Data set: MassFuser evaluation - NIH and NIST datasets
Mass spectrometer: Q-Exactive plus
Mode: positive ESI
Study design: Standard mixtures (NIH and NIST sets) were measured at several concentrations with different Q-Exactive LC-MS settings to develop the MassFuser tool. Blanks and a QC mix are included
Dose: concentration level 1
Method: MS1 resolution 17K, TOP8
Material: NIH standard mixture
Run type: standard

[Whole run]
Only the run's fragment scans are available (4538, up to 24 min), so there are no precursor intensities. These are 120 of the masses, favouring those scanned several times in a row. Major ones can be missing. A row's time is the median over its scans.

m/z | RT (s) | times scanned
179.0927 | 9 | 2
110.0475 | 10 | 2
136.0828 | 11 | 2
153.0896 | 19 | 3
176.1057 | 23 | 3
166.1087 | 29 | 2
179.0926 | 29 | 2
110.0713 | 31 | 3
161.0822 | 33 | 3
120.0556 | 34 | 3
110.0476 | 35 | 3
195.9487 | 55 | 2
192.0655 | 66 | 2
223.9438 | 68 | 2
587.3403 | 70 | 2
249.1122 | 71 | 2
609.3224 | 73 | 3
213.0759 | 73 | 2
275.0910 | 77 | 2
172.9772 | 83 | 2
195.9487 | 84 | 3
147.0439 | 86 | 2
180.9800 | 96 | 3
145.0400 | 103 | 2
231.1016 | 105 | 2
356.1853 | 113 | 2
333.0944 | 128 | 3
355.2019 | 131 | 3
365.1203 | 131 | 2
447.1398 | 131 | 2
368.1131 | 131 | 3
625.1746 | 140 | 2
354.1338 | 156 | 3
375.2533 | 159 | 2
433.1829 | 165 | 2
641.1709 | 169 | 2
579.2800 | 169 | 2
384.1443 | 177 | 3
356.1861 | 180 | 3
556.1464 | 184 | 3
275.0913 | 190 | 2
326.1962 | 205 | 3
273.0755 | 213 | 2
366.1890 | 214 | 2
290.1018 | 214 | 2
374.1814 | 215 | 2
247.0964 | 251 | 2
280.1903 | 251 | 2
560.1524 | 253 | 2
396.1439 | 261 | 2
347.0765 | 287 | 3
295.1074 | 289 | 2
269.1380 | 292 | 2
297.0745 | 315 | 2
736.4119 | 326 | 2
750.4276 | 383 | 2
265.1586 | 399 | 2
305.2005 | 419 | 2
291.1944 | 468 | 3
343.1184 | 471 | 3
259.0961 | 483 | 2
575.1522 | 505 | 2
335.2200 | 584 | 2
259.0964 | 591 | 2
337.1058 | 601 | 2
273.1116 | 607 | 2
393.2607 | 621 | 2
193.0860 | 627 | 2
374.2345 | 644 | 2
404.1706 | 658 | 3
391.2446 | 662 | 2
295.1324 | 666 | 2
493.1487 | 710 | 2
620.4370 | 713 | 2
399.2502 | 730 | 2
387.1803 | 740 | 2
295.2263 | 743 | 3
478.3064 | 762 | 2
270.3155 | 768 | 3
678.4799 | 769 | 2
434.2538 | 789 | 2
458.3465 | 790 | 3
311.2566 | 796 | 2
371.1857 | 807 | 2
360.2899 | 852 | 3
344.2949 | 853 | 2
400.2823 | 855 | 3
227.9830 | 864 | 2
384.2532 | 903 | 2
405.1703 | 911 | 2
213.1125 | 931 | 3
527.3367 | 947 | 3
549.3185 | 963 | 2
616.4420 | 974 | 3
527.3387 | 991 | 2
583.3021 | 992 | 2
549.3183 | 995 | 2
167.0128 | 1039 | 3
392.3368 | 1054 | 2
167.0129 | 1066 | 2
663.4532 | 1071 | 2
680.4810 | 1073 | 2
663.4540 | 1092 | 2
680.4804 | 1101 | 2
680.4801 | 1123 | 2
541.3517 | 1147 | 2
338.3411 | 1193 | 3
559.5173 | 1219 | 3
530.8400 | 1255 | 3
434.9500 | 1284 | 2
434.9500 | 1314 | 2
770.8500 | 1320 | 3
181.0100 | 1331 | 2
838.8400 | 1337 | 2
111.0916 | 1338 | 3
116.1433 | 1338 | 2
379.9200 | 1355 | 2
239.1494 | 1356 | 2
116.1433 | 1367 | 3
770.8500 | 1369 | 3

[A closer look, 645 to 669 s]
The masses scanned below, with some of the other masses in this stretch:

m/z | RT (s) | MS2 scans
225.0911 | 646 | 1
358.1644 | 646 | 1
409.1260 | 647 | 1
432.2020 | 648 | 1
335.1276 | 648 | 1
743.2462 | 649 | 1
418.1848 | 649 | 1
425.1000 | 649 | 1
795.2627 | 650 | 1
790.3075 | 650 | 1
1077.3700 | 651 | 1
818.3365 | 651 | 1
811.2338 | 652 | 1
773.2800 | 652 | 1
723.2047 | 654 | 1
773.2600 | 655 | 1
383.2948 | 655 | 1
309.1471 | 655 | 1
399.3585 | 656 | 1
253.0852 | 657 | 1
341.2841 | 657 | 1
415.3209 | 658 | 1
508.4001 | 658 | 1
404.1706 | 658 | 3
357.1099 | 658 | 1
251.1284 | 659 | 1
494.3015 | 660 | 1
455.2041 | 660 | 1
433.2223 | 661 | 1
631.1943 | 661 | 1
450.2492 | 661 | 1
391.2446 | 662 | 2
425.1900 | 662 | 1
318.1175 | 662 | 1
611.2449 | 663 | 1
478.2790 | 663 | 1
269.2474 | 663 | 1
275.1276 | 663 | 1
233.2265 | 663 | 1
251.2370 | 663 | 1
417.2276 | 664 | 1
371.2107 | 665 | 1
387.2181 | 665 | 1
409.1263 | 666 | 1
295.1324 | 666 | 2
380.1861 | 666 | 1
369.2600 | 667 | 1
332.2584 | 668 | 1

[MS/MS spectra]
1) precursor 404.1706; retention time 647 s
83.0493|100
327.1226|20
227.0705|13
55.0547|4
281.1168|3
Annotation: C21H26NO7+; most likely C21H22O7 as [M+NH4]+. No structure assigned.
Annotated peaks: 327.1226 C19H19O5+ (loss of C2H7NO2) | 227.0705 C14H11O3+ | 83.0493 C5H7O+ | 55.0547 C4H7+

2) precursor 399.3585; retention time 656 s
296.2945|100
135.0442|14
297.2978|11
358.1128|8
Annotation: [M+H]+ of C23H46N2O3; probably pendecamaine, CCCCCCCCCCCCCCCC(=O)NCCC[N+](C)(C)CC(=O)[O-] or a near isomer. Class: Carboxylic acids and derivatives.
Annotated peaks: 296.2945 C19H38NO+ | 135.0442 C8H7O2+

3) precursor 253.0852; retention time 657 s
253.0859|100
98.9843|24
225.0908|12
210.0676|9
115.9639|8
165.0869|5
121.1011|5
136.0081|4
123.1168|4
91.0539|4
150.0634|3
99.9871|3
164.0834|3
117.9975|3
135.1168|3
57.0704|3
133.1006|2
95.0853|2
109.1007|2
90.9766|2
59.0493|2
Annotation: Mass differences fit CO to 225.0908. Small ions: 109.1007 C8H13+, 95.0853 C7H11+, 91.0539 C7H7+, 59.0493 C3H7O+, 57.0704 C4H9+. Possible markers: 91.0539 (benzyl or tropylium). No confident formula. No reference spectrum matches.

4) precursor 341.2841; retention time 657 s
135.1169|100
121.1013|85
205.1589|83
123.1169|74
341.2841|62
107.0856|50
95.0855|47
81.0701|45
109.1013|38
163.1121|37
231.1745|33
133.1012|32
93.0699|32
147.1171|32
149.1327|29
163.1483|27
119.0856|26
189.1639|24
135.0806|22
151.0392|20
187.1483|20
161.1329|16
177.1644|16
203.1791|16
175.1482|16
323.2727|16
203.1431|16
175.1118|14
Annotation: The ion is C24H37O+.
Annotated peaks: 341.2841 C24H37O+ (precursor) | 323.2727 C24H35+ (loss of H2O) | 231.1745 C16H23O+ | 205.1589 C14H21O+ | 203.1791 C15H23+ | 203.1431 C14H19O+ | 189.1639 C14H21+ | 187.1483 C14H19+ | 177.1644 C13H21+ | 175.1482 C13H19+ | 175.1118 C12H15O+ | 163.1483 C12H19+ | 163.1121 C11H15O+ | 161.1329 C12H17+ | 149.1327 C11H17+ | 147.1171 C11H15+ | 135.1169 C10H15+ | 135.0806 C9H11O+ | 133.1012 C10H13+ | 123.1169 C9H15+ | 121.1013 C9H13+ | 119.0856 C9H11+ | 109.1013 C8H13+ | 107.0856 C8H11+ | 95.0855 C7H11+ | 93.0699 C7H9+ | 81.0701 C6H9+

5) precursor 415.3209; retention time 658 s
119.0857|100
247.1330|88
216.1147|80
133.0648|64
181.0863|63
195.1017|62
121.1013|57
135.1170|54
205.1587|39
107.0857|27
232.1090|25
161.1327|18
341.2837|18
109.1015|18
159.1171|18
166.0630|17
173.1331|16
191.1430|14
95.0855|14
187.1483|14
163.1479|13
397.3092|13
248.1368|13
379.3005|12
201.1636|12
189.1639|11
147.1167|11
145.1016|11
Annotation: The ion is C27H43O3+.
Annotated peaks: 397.3092 C27H41O2+ (loss of H2O) | 379.3005 C27H39O+ (loss of 2 H2O) | 341.2837 C24H37O+ (loss of C3H6O2) | 247.1330 C15H19O3+ | 232.1090 C14H16O3+• | 216.1147 C14H16O2+• | 205.1587 C14H21O+ | 201.1636 C15H21+ | 195.1017 C11H15O3+ | 191.1430 C13H19O+ | 189.1639 C14H21+ | 187.1483 C14H19+ | 181.0863 C10H13O3+ | 173.1331 C13H17+ | 166.0630 C9H10O3+• | 163.1479 C12H19+ | 161.1327 C12H17+ | 159.1171 C12H15+ | 147.1167 C11H15+ | 145.1016 C11H13+ | 135.1170 C10H15+ | 133.0648 C9H9O+ | 121.1013 C9H13+ | 119.0857 C9H11+ | 109.1015 C8H13+ | 107.0857 C8H11+ | 95.0855 C7H11+

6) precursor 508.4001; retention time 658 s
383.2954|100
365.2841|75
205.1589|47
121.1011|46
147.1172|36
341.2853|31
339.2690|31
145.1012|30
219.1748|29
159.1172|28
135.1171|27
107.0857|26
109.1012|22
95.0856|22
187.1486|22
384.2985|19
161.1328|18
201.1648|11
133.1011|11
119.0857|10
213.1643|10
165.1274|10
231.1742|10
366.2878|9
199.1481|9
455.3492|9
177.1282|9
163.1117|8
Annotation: The ion is C30H54NO5+.
Annotated peaks: 231.1742 C16H23O+ | 219.1748 C15H23O+ | 213.1643 C16H21+ | 205.1589 C14H21O+ | 201.1648 C15H21+ | 199.1481 C15H19+ | 187.1486 C14H19+ | 177.1282 C12H17O+ | 165.1274 C11H17O+ | 163.1117 C11H15O+ | 161.1328 C12H17+ | 159.1172 C12H15+ | 147.1172 C11H15+ | 145.1012 C11H13+ | 135.1171 C10H15+ | 133.1011 C10H13+ | 121.1011 C9H13+ | 119.0857 C9H11+ | 109.1012 C8H13+ | 107.0857 C8H11+ | 95.0856 C7H11+

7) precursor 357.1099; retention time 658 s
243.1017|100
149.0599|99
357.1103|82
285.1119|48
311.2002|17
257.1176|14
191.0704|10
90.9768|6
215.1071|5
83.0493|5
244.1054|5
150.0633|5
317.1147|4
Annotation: Tentatively Isopongaflavone, COc1cc2c(c3oc(-c4ccccc4)cc(=O)c13)C=CC(C)(C)O2 or a related isomer (C21H18O4, [M+Na]+). This ion alone may not settle the call.
Annotated peaks: 357.1103 C21H18NaO4+ (precursor) | 285.1119 C17H17O4+ (loss of C4HNa) | 243.1017 C15H15O3+ | 215.1071 C14H15O2+ | 191.0704 C11H11O3+ | 149.0599 C9H9O2+ | 83.0493 C5H7O+

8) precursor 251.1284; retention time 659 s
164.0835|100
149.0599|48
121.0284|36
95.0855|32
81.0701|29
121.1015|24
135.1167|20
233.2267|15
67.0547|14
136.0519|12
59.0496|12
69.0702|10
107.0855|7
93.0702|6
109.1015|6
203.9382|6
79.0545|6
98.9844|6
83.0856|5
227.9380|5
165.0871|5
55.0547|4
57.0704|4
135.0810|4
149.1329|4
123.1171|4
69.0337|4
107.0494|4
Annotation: Best ion formula, uncertain: C14H19O4+.
Annotated peaks: 164.0835 C10H12O2+• | 149.1329 C11H17+ | 149.0599 C9H9O2+ | 136.0519 C8H8O2+• | 135.1167 C10H15+ | 135.0810 C9H11O+ | 121.1015 C9H13+ | 121.0284 C7H5O2+ | 109.1015 C8H13+ | 107.0855 C8H11+ | 95.0855 C7H11+ | 93.0702 C7H9+ | 83.0856 C6H11+ | 81.0701 C6H9+ | 79.0545 C6H7+ | 69.0702 C5H9+ | 67.0547 C5H7+ | 59.0496 C3H7O+ | 57.0704 C4H9+ | 55.0547 C4H7+

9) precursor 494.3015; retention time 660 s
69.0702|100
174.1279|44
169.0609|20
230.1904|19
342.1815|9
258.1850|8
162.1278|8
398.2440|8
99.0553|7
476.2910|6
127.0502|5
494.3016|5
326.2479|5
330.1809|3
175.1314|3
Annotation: Tentatively C=CC(C)(C)C(=O)Nc1c(CC=C(C)C)cc(CC=C(C)C)cc1C(=O)CC1NC(=O)C(C)NC1=O or a related isomer (C29H39N3O4, [M+H]+).
Annotated peaks: 494.3016 C29H40N3O4+ (precursor) | 476.2910 C29H38N3O3+ (loss of H2O) | 398.2440 C23H32N3O3+ (loss of C6H8O) | 342.1815 C19H24N3O3+ | 326.2479 C22H32NO+ | 258.1850 C17H24NO+ | 230.1904 C16H24N+ | 174.1279 C12H16N+ | 169.0609 C7H9N2O3+ | 162.1278 C11H16N+ | 127.0502 C5H7N2O2+ | 99.0553 C4H7N2O+ | 69.0702 C5H9+

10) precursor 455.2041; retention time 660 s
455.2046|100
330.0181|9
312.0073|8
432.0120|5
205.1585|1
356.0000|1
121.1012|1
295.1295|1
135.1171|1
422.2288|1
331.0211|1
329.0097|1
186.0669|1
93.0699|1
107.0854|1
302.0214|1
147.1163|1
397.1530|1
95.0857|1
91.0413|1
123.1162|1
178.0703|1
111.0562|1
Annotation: The ion is C24H32NaO7+. This ion alone may not settle the call.

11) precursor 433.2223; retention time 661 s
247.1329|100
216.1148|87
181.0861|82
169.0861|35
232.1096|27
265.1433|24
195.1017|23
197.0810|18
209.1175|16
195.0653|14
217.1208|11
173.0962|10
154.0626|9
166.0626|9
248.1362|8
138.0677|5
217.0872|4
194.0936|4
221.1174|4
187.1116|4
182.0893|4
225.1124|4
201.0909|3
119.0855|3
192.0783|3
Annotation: C24H32O7, seen as [M+H]+. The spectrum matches 3,4-dimethyl-2,5-bis(3,4,5-trimethoxyphenyl)oxolane, COc1cc(C2OC(c3cc(OC)c(OC)c(OC)c3)C(C)C2C)cc(OC)c1OC (MSI level 2).
Annotated peaks: 265.1433 C15H21O4+ (*C1OC(c2cc(OC)c(OC)c(OC)c2)C(C)C1C) | 247.1329 C15H19O3+ | 232.1096 C14H16O3+• | 225.1124 C12H17O4+ | 221.1174 C13H17O3+ | 216.1148 C14H16O2+• | 209.1175 C12H17O3+ | 197.0810 C10H13O4+ | 195.1017 C11H15O3+ | 195.0653 C10H11O4+ | 187.1116 C13H15O+ | 181.0861 C10H13O3+ | 173.0962 C12H13O+ | 169.0861 C9H13O3+ (*c1cc(OC)c(OC)c(OC)c1)

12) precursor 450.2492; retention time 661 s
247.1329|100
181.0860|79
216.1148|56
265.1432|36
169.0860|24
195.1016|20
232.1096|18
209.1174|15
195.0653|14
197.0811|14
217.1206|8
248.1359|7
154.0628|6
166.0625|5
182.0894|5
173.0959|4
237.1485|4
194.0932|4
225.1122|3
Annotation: Comes out with scan 11, and together they fit one molecule, C24H32O7, as [M+H]+ there and [M+NH4]+ here. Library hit: 3,4-dimethyl-2,5-bis(3,4,5-trimethoxyphenyl)oxolane; C24H32O7; [M+NH4]+; COc1cc(C2OC(c3cc(OC)c(OC)c(OC)c3)C(C)C2C)cc(OC)c1OC.
Annotated peaks: 265.1432 C15H21O4+ (*C1OC(c2cc(OC)c(OC)c(OC)c2)C(C)C1C) | 247.1329 C15H19O3+ | 237.1485 C14H21O3+ | 232.1096 C14H16O3+• | 225.1122 C12H17O4+ | 216.1148 C14H16O2+• | 209.1174 C12H17O3+ | 197.0811 C10H13O4+ | 195.1016 C11H15O3+ | 195.0653 C10H11O4+ | 181.0860 C10H13O3+ | 173.0959 C12H13O+ | 169.0860 C9H13O3+ (*c1cc(OC)c(OC)c(OC)c1)

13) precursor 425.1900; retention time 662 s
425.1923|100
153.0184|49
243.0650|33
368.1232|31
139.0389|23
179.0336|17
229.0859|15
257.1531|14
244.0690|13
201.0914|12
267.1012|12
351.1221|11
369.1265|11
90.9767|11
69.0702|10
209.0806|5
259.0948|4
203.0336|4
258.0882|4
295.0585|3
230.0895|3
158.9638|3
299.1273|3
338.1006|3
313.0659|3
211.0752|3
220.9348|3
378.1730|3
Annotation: Small ions: 139.0389 C7H7O3+, 69.0702 C5H9+. No confident formula. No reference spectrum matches.

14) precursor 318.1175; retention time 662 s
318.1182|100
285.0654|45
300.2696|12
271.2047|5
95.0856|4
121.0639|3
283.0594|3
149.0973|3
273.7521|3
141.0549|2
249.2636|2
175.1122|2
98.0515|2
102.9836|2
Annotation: Small ions: 141.0549 C7H9O3+, 95.0856 C7H11+. No confident formula. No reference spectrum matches.

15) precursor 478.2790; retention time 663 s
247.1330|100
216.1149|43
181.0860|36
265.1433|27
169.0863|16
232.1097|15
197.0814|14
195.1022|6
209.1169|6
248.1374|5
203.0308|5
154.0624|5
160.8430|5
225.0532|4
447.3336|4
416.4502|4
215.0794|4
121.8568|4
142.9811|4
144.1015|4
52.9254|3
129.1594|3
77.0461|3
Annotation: C26H40NO7+; most likely C26H36O7 as [M+NH4]+. No structure assigned.
Possible structures for C26H36O7 [M+NH4]+ (probability): CCCOc1c(OC)cc(C2OC(c3cc(OC)c(OC)c(OC)c3)C(C)C2C)cc1OC (in silico) 0.14 | something else 0.86
Annotated peaks: 265.1433 C15H21O4+ | 247.1330 C15H19O3+ | 232.1097 C14H16O3+• | 216.1149 C14H16O2+• | 209.1169 C12H17O3+ | 197.0814 C10H13O4+ | 195.1022 C11H15O3+ | 181.0860 C10H13O3+ | 169.0863 C9H13O3+

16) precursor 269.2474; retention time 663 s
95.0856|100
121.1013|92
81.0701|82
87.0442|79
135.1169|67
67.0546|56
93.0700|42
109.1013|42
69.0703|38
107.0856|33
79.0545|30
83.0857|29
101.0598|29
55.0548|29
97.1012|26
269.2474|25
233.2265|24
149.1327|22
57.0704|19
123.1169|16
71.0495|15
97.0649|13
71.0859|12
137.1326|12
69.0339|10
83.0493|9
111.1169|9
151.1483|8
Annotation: The ion is C17H33O2+.
Annotated peaks: 269.2474 C17H33O2+ (precursor) | 233.2265 C17H29+ (loss of 2 H2O) | 151.1483 C11H19+ | 137.1326 C10H17+ | 135.1169 C10H15+ | 123.1169 C9H15+ | 121.1013 C9H13+ | 111.1169 C8H15+ | 109.1013 C8H13+ | 107.0856 C8H11+ | 101.0598 C5H9O2+ | 97.1012 C7H13+ | 97.0649 C6H9O+ | 95.0856 C7H11+ | 93.0700 C7H9+ | 87.0442 C4H7O2+ | 83.0857 C6H11+ | 83.0493 C5H7O+ | 81.0701 C6H9+ | 79.0545 C6H7+ | 71.0859 C5H11+ | 71.0495 C4H7O+ | 69.0703 C5H9+ | 69.0339 C4H5O+ | 67.0546 C5H7+ | 57.0704 C4H9+ | 55.0548 C4H7+

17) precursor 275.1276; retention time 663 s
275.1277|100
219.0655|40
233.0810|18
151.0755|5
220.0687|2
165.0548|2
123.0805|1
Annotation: The ion is C16H19O4+. May be an in-source fragment.
Annotated peaks: 275.1277 C16H19O4+ (precursor) | 233.0810 C13H13O4+ (loss of C3H6) | 219.0655 C12H11O4+ (loss of C4H8) | 165.0548 C9H9O3+ | 151.0755 C9H11O2+

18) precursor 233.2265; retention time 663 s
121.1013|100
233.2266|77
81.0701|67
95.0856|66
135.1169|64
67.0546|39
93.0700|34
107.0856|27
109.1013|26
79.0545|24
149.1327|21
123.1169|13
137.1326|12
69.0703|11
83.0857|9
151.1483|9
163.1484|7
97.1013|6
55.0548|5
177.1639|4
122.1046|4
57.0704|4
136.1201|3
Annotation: The ion is C17H29+.
Annotated peaks: 233.2266 C17H29+ (precursor) | 177.1639 C13H21+ (loss of C4H8) | 163.1484 C12H19+ (loss of C5H10) | 151.1483 C11H19+ (loss of C6H10) | 149.1327 C11H17+ (loss of C6H12) | 137.1326 C10H17+ (loss of C7H12) | 135.1169 C10H15+ (loss of C7H14) | 123.1169 C9H15+ | 121.1013 C9H13+ | 109.1013 C8H13+ | 107.0856 C8H11+ | 97.1013 C7H13+ | 95.0856 C7H11+ | 93.0700 C7H9+ | 83.0857 C6H11+ | 81.0701 C6H9+ | 79.0545 C6H7+ | 69.0703 C5H9+ | 67.0546 C5H7+ | 55.0548 C4H7+

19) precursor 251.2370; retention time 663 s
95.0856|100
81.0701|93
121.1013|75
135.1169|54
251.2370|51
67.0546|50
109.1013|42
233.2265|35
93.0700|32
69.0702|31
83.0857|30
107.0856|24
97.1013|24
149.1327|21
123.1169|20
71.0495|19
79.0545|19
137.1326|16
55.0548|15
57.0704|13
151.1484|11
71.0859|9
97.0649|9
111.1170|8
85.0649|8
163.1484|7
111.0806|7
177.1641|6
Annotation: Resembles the [M+H-H2O]+ spectrum of FA 18:1 (m/z 265.2526); the precursor differs by -CH2. That gives C17H31O+.
Annotated peaks: 251.2370 C17H31O+ (precursor) | 233.2265 C17H29+ (loss of H2O) | 177.1641 C13H21+ (loss of C4H10O) | 163.1484 C12H19+ (loss of C5H12O) | 151.1484 C11H19+ | 149.1327 C11H17+ | 137.1326 C10H17+ | 135.1169 C10H15+ | 123.1169 C9H15+ | 121.1013 C9H13+ | 111.1170 C8H15+ | 111.0806 C7H11O+ | 109.1013 C8H13+ | 107.0856 C8H11+ | 97.1013 C7H13+ | 97.0649 C6H9O+ | 95.0856 C7H11+ | 93.0700 C7H9+ | 85.0649 C5H9O+ | 83.0857 C6H11+ | 81.0701 C6H9+ | 79.0545 C6H7+ | 71.0859 C5H11+ | 71.0495 C4H7O+ | 69.0702 C5H9+ | 67.0546 C5H7+ | 57.0704 C4H9+ | 55.0548 C4H7+

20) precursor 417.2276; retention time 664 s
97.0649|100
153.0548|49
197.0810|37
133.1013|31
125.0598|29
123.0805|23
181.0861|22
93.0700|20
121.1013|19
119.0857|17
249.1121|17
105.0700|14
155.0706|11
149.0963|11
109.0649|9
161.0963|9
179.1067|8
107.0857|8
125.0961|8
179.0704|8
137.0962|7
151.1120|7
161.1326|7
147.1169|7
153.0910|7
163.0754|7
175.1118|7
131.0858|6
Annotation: C24H33O6+; most likely C24H32O6 as [M+H]+. No structure assigned.
Possible structures (probability): Verrucosidin, COc1c(C)c(C2(C)OC2C(C)=CC(C)=CC2(C)OC(C)C3(C)OC23)oc(=O)c1C as [M+H]+ 0.15 | Penicyrone B, COc1c(C)c(C(C)(O)C=C(C)C(O)C(C)=CC2(C)OC(C)C3(C)OC23)oc(=O)c1C as [M+H-H2O]+ 0.12 | COc1c(C)c(C(C)=CC2(C)OC2C(C)=CC2(C)OC(C)C3(C)OC23)oc(=O)c1C as [M+H]+ (in silico) 0.04 | Verrucosidinol, COc1c(C)c(C(C)(O)C(O)C(C)=CC(C)=CC2(C)OC(C)C3(C)OC23)oc(=O)c1C as [M+H-H2O]+ 0.03 | something else 0.66
Annotated peaks: 249.1121 C14H17O4+ | 197.0810 C10H13O4+ | 181.0861 C10H13O3+ | 179.1067 C11H15O2+ | 179.0704 C10H11O3+ | 175.1118 C12H15O+ | 163.0754 C10H11O2+ | 161.1326 C12H17+ | 161.0963 C11H13O+ | 155.0706 C8H11O3+ | 153.0910 C9H13O2+ | 153.0548 C8H9O3+ | 151.1120 C10H15O+ | 149.0963 C10H13O+ | 147.1169 C11H15+ | 137.0962 C9H13O+ | 133.1013 C10H13+ | 131.0858 C10H11+ | 125.0961 C8H13O+ | 125.0598 C7H9O2+ | 123.0805 C8H11O+ | 121.1013 C9H13+ | 119.0857 C9H11+ | 109.0649 C7H9O+ | 107.0857 C8H11+ | 105.0700 C8H9+ | 97.0649 C6H9O+ | 93.0700 C7H9+

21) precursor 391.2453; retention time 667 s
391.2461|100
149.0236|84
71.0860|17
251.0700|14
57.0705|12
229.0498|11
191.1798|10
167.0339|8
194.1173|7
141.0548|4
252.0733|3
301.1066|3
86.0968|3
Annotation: Best ion formula, uncertain: C21H36NaO5+. This spectrum alone may not be enough to confirm it.
Possible structures for C21H36O5 [M+Na]+ (probability): 1,2r-diacetoxy-4r-hydroxy-n-heptadeca-16-yne, C#CCCCCCCCCCCCC(O)CC(COC(C)=O)OC(C)=O 0.05 | [(2R,4R)-2-acetyloxy-1-hydroxyheptadec-16-yn-4-yl] acetate, C#CCCCCCCCCCCCC(CC(CO)OC(C)=O)OC(C)=O 0.05 | something else 0.90
Annotated peaks: 391.2461 C21H36NaO5+ (precursor) | 191.1798 C14H23+ | 167.0339 C8H7O4+ | 149.0236 C8H5O3+ | 141.0548 C7H9O3+ | 71.0860 C5H11+ | 57.0705 C4H9+

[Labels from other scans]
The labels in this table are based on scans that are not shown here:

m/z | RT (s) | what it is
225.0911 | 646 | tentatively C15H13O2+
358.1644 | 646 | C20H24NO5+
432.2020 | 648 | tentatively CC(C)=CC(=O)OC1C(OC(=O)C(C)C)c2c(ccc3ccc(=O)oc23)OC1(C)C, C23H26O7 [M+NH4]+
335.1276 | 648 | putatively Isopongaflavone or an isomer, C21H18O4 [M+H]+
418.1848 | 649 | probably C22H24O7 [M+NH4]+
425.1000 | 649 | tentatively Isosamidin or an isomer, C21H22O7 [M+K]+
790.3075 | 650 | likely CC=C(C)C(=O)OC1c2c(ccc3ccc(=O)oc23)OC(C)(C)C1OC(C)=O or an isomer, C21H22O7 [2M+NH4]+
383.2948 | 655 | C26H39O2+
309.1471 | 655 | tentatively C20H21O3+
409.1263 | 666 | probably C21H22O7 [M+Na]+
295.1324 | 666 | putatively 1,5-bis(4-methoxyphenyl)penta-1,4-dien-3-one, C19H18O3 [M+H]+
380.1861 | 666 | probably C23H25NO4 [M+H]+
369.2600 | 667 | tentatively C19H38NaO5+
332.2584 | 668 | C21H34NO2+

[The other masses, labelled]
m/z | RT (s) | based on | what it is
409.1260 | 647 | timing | probably [M+Na]+ of the molecule that gives 790.3075 (C21H22O7)
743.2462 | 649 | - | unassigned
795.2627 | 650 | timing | probably [2M+Na]+ of the molecule that gives 790.3075 (C21H22O7)
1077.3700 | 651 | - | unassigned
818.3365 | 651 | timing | probably [2M+NH4]+ of the molecule that gives 418.1848 (C22H24O7)
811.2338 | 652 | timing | probably [2M+K]+ of the molecule that gives 790.3075 (C21H22O7)
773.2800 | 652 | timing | probably [2M+H]+ of the molecule that gives 790.3075 (C21H22O7)
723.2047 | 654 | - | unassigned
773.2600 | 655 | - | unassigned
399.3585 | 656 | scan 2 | likely pendecamaine or an isomer, C23H46N2O3 [M+H]+, usually a lab contaminant
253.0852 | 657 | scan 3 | unassigned
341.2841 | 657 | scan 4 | C24H37O+
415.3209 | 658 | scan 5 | C27H43O3+
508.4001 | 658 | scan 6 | C30H54NO5+
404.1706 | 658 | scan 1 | probably C21H22O7 [M+NH4]+
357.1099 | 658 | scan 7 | tentatively Isopongaflavone or an isomer, C21H18O4 [M+Na]+
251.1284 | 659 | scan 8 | tentatively C14H19O4+
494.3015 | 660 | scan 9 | tentatively C=CC(C)(C)C(=O)Nc1c(CC=C(C)C)cc(CC=C(C)C)cc1C(=O)CC1NC(=O)C(C)NC1=O or an isomer, C29H39N3O4 [M+H]+
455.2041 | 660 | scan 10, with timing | probably [M+Na]+ of the molecule that gives 433.2223 (C24H32O7)
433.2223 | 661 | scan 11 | putatively 3,4-dimethyl-2,5-bis(3,4,5-trimethoxyphenyl)oxolane, C24H32O7 [M+H]+
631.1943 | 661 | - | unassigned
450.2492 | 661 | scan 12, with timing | probably [M+NH4]+ of the molecule that gives 433.2223 (C24H32O7)
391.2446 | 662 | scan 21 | tentatively C21H36NaO5+
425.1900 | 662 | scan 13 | unassigned
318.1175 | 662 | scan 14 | unassigned
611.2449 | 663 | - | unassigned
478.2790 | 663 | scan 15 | probably C26H36O7 [M+NH4]+
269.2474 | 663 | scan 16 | C17H33O2+
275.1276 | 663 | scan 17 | C16H19O4+
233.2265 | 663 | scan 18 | C17H29+
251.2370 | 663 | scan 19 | C17H31O+
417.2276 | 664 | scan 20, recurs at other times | probably C24H32O6 [M+H]+ (perhaps background, or a peak's tail)
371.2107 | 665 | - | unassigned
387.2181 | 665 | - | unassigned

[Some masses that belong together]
- At 649 s, 2 masses probably come from one molecule, C22H24O7: 418.1848 [M+NH4]+ and 818.3365 [2M+NH4]+.
- At 650 s, 5 masses probably come from one molecule, likely CC=C(C)C(=O)OC1c2c(ccc3ccc(=O)oc23)OC(C)(C)C1OC(C)=O or an isomer (C21H22O7): 790.3075 [2M+NH4]+, 409.1260 [M+Na]+, 773.2800 [2M+H]+, 795.2627 [2M+Na]+ and 811.2338 [2M+K]+.
- At 661 s, 3 masses probably come from one molecule, putatively 3,4-dimethyl-2,5-bis(3,4,5-trimethoxyphenyl)oxolane (C24H32O7): 433.2223 [M+H]+, 455.2041 [M+Na]+ and 450.2492 [M+NH4]+.